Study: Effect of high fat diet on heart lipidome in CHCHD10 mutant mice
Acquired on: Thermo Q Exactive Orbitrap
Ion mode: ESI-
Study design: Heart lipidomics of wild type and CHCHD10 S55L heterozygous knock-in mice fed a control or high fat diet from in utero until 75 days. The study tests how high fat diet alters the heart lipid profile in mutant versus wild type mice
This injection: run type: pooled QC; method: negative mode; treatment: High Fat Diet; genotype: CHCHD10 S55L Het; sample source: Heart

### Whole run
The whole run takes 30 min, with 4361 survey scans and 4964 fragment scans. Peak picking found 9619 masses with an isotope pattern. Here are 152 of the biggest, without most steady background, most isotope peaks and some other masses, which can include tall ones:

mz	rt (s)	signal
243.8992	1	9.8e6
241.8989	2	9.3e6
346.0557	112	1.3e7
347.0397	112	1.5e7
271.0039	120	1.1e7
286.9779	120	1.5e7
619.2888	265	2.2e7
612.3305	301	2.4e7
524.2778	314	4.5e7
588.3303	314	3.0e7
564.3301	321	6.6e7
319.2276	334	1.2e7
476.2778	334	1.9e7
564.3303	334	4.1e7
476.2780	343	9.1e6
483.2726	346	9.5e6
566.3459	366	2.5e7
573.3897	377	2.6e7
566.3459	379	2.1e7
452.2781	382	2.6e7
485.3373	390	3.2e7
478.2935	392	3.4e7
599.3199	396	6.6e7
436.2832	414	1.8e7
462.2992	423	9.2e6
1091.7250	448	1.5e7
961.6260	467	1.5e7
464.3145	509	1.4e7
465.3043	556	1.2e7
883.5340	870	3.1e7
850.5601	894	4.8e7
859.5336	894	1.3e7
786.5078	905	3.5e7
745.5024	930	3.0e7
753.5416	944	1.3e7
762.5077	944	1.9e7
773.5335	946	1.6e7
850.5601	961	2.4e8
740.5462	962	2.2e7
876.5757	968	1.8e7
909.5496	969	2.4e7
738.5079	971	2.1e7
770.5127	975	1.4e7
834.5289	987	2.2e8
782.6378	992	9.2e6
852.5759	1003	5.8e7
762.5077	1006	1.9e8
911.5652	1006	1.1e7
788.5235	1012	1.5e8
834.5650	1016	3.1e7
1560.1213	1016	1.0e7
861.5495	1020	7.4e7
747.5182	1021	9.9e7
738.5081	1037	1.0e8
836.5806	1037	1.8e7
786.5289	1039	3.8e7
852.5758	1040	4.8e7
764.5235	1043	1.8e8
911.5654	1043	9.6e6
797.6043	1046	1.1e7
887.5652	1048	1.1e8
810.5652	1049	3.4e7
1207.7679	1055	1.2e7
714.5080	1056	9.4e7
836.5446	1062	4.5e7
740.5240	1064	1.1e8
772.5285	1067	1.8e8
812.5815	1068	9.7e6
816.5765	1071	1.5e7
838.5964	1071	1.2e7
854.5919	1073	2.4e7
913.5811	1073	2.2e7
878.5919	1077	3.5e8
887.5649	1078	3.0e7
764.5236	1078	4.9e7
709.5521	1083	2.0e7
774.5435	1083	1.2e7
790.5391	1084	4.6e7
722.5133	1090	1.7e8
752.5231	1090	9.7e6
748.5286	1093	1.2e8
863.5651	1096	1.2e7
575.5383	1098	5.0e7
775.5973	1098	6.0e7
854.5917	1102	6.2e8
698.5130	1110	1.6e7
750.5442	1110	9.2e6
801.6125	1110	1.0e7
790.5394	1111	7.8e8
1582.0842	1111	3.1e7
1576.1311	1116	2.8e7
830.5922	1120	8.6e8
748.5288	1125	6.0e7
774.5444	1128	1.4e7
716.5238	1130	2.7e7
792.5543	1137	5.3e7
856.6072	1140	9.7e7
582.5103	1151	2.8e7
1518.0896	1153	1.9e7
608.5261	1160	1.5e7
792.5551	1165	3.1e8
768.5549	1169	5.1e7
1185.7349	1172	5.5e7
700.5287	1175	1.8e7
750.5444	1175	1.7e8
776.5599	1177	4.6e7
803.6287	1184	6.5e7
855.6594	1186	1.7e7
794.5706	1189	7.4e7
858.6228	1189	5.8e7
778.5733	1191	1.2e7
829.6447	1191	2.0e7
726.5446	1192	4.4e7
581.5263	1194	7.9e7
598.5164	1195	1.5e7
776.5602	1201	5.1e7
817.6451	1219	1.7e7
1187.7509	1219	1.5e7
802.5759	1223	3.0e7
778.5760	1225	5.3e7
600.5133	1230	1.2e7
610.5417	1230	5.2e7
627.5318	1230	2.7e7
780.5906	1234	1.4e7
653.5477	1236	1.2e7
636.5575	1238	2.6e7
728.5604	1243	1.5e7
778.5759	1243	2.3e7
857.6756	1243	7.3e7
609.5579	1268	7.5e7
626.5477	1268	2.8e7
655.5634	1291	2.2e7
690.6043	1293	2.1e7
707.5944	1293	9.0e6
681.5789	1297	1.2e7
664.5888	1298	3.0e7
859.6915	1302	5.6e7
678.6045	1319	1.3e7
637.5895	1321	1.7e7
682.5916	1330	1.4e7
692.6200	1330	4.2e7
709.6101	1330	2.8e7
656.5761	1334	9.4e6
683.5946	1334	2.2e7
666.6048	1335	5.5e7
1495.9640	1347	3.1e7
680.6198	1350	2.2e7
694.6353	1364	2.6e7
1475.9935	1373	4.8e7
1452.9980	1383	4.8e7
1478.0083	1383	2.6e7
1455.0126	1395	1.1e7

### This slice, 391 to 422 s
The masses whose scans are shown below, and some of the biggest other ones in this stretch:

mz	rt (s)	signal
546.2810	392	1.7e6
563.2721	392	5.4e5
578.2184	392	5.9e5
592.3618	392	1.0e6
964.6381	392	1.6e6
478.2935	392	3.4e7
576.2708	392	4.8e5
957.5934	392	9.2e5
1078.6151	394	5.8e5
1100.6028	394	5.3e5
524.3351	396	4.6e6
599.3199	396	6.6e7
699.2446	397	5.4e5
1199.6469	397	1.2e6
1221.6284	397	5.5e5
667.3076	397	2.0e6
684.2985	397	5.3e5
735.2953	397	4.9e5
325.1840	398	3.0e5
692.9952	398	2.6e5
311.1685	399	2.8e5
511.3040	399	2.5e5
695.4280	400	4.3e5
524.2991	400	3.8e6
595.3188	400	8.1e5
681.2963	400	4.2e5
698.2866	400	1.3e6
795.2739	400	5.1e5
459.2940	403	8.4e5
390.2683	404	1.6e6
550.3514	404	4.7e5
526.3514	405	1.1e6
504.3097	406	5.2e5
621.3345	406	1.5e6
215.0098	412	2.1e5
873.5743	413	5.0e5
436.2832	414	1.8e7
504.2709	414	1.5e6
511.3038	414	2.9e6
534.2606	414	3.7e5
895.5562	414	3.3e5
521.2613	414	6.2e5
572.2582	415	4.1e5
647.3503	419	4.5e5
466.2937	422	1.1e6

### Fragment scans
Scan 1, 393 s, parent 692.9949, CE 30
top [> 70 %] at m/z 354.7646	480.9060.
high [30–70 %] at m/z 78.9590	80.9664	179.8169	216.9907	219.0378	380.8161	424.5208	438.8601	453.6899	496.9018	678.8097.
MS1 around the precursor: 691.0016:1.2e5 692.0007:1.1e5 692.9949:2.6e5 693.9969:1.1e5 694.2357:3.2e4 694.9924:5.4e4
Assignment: Likely inorganic or metal-containing ion. Confidence 0.65.

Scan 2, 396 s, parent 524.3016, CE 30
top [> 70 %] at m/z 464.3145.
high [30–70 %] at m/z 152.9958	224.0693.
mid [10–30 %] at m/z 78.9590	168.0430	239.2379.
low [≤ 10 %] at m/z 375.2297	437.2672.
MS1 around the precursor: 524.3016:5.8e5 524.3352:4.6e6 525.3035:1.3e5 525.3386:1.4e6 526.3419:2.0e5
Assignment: The ion is C24H47NO9P-. Confidence 1.00.
Fragment ions:
78.9590: O3P-
152.9958: C3H6O5P-
168.0430: C4H11NO4P-
224.0693: C7H15NO5P-
239.2379: C16H31O-
375.2297: C19H36O5P-
437.2672: C21H42O7P-

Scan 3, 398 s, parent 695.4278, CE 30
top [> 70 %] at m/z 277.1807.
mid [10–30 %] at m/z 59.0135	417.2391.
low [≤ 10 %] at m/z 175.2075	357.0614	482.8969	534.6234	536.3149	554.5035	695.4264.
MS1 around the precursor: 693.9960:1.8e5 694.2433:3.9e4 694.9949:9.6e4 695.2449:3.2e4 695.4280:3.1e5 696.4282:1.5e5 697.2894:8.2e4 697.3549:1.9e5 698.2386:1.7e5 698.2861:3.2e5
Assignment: The ion is C40H59N2O8-. Confidence 1.00. Class: Carboxylic acids and derivatives.
Fragment ions:
59.0135: C2H3O2-
277.1807: C17H25O3-
357.0614: C18H13O8-
417.2391: C23H33N2O5-
695.4264: C40H59N2O8- precursor

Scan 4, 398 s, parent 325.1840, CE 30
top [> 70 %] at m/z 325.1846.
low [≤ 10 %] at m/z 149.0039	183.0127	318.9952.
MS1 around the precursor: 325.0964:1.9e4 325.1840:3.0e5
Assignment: Ion formula probably C18H29O3S-. Confidence 0.54.
Fragment ions:
183.0127: C8H7O3S-
325.1846: C18H29O3S- precursor

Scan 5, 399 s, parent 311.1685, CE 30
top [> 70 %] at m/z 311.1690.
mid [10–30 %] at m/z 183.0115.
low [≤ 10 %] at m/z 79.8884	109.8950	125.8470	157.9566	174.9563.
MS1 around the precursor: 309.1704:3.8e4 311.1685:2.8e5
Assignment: Ion formula probably C17H27O3S-. Confidence 0.57.
Structure candidates for C17H28O3S [M-H]-, most likely first:
C11-LAS, CCCCCCC(CCCC)c1ccc(S(=O)(=O)O)cc1 0.22
4-undecan-3-ylbenzenesulfonic acid, CCCCCCCCC(CC)c1ccc(S(=O)(=O)O)cc1 0.06
4-undecylbenzenesulfonic acid, CCCCCCCCCCCc1ccc(S(=O)(=O)O)cc1 0.04
other 0.68
Fragment ions:
183.0115: C8H7O3S-
311.1690: C17H27O3S- precursor

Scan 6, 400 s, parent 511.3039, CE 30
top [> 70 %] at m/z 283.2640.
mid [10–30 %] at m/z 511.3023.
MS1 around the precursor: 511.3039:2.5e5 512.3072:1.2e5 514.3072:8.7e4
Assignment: Probably LPG 18:0, C24H49O9P, as [M-H]-. Confidence 0.74.
Fragment ions:
283.2640: C18H35O2-
511.3023: C24H48O9P- precursor

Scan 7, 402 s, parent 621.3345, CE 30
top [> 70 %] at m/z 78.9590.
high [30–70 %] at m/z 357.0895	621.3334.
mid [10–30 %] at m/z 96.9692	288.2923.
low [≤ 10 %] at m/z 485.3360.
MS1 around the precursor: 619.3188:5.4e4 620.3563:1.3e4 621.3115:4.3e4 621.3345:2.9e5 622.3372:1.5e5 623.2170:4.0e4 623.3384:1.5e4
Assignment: Ion C29H54N2O8PS-, likely [M-H]- of C29H55N2O8PS; structure open. Confidence 0.83.
Structure candidates for C29H55N2O8PS [M-H]-, most likely first:
CCCCCCCCC=CCCCCCCCC(=O)SCCNC(=O)CCNC(=O)C(O)C(C)(C)COP(=O)(O)O 0.48
CCCCCCCCC=CCCCCCCCC(=O)OC(C(=O)NCCC(=O)NCCS)C(C)(C)COP(=O)(O)O (in silico) 0.04
other 0.48
Fragment ions:
78.9590: O3P-
96.9692: H2O4P-
357.0895: C11H22N2O7PS-
485.3360: C22H50N2O7P-
621.3334: C29H54N2O8PS- precursor

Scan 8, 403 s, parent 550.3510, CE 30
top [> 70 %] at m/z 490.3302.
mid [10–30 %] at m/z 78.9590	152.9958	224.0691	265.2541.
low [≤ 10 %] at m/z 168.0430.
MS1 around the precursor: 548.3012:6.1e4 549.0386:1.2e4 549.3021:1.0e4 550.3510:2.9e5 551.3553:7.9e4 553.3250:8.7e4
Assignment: The ion is C27H53NO8P-. Confidence 1.00.
Fragment ions:
78.9590: O3P-
152.9958: C3H6O5P-
168.0430: C4H11NO4P-
224.0691: C7H15NO5P-
265.2541: C18H33O-
490.3302: C25H49NO6P-

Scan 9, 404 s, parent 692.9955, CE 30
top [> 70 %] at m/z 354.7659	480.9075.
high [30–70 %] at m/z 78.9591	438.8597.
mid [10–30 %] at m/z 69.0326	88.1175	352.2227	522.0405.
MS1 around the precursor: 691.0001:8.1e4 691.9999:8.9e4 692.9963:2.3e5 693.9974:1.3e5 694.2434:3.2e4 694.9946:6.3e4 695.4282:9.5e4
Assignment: Likely inorganic or metal-containing ion. Confidence 0.65.

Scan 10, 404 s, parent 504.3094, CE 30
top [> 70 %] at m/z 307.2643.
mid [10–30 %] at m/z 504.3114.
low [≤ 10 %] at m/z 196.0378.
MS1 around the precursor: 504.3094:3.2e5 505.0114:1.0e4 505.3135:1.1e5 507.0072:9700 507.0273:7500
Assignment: Level 3: LPE 20:2 | C25H48NO7P | [M-H]-.
Fragment ions:
196.0378: C5H11NO5P-
307.2643: C20H35O2-
504.3114: C25H47NO7P- precursor

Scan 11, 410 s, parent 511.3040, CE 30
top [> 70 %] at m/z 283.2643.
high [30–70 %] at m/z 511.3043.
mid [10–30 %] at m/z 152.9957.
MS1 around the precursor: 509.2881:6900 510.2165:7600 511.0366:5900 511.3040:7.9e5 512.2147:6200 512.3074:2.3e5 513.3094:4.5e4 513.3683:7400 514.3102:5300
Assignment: Lipid: LPG 18:0 (C24H49O9P, [M-H]-).
Fragment ions:
152.9957: C3H6O5P-
283.2643: C18H35O2-
511.3043: C24H48O9P- precursor

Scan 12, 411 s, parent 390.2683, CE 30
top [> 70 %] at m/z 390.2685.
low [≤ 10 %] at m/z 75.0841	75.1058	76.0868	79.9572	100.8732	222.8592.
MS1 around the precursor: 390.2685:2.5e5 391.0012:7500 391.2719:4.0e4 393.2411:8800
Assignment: The ion is C20H40NO4S-. This scan alone may not settle the call.

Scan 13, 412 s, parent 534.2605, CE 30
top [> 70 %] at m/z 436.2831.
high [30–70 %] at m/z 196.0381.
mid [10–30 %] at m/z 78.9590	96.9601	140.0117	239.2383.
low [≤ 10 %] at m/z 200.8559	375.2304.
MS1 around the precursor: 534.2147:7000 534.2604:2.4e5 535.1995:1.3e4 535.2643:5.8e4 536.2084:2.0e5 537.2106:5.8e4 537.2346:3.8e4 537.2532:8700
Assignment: Level 4: C21H46NO10P2-.
Fragment ions:
78.9590: O3P-
140.0117: C2H7NO4P-
196.0381: C5H11NO5P-
239.2383: C16H31O-
375.2304: C19H36O5P-
436.2831: C21H43NO6P-

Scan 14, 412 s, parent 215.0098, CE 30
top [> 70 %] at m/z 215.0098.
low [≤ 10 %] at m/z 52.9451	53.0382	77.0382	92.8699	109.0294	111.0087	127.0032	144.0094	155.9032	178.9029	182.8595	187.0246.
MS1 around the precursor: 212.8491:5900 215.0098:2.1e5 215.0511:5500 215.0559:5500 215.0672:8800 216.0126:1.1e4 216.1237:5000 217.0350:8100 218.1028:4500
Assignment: Ion formula probably C10H3N2O4-.

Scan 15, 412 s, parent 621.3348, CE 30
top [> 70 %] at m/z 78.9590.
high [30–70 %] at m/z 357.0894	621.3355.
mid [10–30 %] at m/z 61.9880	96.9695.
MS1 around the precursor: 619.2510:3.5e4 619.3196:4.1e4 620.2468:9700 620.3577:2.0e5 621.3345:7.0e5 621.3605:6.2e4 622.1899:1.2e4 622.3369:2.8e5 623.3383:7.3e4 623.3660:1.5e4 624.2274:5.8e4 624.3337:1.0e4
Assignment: Ion formula probably C29H54N2O8PS-. Confidence 0.83.
Fragment ions:
78.9590: O3P-
96.9695: H2O4P-
357.0894: C11H22N2O7PS-
621.3355: C29H54N2O8PS- precursor

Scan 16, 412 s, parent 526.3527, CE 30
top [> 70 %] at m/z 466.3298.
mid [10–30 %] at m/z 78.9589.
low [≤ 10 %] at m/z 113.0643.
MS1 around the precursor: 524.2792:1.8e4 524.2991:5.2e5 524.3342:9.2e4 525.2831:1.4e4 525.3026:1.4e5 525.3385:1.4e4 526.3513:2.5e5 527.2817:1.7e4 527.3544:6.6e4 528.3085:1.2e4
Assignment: A weak lead: LPC O-16:0, C24H52NO6P, [M+HCOO]-. This scan alone may not settle the call. Confidence 0.51.
Fragment ions:
78.9589: O3P-
466.3298: C23H49NO6P-

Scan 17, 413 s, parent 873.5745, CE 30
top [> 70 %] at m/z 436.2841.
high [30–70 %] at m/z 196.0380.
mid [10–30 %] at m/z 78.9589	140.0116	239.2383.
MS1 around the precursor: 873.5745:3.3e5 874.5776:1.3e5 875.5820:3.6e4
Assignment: The ion is C42H87N2O12P2-. Confidence 0.98.
Fragment ions:
78.9589: O3P-
140.0116: C2H7NO4P-
196.0380: C5H11NO5P-
239.2383: C16H31O-
436.2841: C21H43NO6P-

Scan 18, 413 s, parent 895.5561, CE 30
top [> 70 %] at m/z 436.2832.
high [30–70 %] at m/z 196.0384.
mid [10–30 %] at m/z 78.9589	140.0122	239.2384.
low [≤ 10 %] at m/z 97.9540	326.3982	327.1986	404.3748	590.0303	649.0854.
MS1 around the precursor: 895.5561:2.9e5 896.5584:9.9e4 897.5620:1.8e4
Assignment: The ion is C42H86N2NaO12P2-. This ion alone may not settle the call. Confidence 0.95.
Fragment ions:
78.9589: O3P-
239.2384: C16H31O-
404.3748: C23H50NO4-

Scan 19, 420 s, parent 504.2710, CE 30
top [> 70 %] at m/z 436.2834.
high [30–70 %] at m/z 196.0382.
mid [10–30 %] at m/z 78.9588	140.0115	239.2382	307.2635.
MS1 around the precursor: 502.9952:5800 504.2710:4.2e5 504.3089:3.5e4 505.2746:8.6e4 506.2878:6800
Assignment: Probably LPE O-16:1, C21H44NO6P, as [M-H+HCOONa]-. This ion alone may not settle the call. Confidence 0.87.
Fragment ions:
78.9588: O3P-
239.2382: C16H31O-
307.2635: C20H35O2-
436.2834: C21H43NO6P-

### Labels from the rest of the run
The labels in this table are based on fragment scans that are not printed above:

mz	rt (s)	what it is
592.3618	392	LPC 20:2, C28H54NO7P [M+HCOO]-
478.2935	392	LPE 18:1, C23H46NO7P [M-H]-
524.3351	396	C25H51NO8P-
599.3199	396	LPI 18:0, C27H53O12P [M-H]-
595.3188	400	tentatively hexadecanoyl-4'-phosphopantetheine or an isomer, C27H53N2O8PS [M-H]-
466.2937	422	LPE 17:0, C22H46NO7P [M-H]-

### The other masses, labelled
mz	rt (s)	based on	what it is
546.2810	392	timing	probably [M-H+HCOONa]- of the molecule that gives 478.2935 (LPE 18:1)
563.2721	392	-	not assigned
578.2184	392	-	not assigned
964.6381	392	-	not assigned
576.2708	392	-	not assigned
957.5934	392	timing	probably [2M-H]- of the molecule that gives 478.2935 (LPE 18:1)
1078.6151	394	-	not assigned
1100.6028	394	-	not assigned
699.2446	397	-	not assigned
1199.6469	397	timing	probably [2M-H]- of the molecule that gives 599.3199 (LPI 18:0)
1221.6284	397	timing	probably [2M+Na-2H]- of the molecule that gives 599.3199 (LPI 18:0)
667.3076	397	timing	probably [M-H+HCOONa]- of the molecule that gives 599.3199 (LPI 18:0)
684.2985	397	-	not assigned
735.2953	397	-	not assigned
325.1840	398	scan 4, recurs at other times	tentatively C18H29O3S- (perhaps background, or a peak's tail)
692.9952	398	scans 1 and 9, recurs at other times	probably an inorganic or metal-containing ion (perhaps background, or a peak's tail)
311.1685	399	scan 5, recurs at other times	tentatively C17H27O3S- (perhaps background, or a peak's tail)
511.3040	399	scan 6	likely LPG 18:0, C24H49O9P [M-H]-
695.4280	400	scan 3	C40H59N2O8-
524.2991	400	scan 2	C24H47NO9P-
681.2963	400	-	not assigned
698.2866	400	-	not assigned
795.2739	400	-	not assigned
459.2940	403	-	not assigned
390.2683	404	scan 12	probably C20H40NO4S-
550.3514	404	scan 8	C27H53NO8P-
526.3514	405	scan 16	tentatively LPC O-16:0, C24H52NO6P [M+HCOO]-
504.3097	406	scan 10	LPE 20:2, C25H48NO7P [M-H]-
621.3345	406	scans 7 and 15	probably C29H55N2O8PS [M-H]-
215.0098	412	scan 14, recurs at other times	tentatively C10H3N2O4- (perhaps background, or a peak's tail)
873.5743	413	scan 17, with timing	probably [2M-H]- of the molecule that gives 504.2709 (likely LPE O-16:1)
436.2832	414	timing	probably [M-H]- of the molecule that gives 504.2709 (likely LPE O-16:1)
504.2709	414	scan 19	likely LPE O-16:1, C21H44NO6P [M-H+HCOONa]-
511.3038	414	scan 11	LPG 18:0, C24H49O9P [M-H]-
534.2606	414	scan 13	C21H46NO10P2-
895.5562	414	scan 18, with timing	probably [2M+Na-2H]- of the molecule that gives 504.2709 (likely LPE O-16:1)
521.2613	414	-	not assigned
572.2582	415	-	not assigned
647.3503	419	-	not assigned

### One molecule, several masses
- At 392 s, 3 masses probably come from one molecule, LPE 18:1 (C23H46NO7P): 478.2935 [M-H]-, 546.2810 [M-H+HCOONa]- and 957.5934 [2M-H]-.
- At 396 s, 4 masses probably come from one molecule, LPI 18:0 (C27H53O12P): 599.3199 [M-H]-, 667.3076 [M-H+HCOONa]-, 1199.6469 [2M-H]- and 1221.6284 [2M+Na-2H]-.
- At 414 s, 4 masses probably come from one molecule, likely LPE O-16:1 (C21H44NO6P): 504.2709 [M-H+HCOONa]-, 436.2832 [M-H]-, 873.5743 [2M-H]- and 895.5562 [2M+Na-2H]-.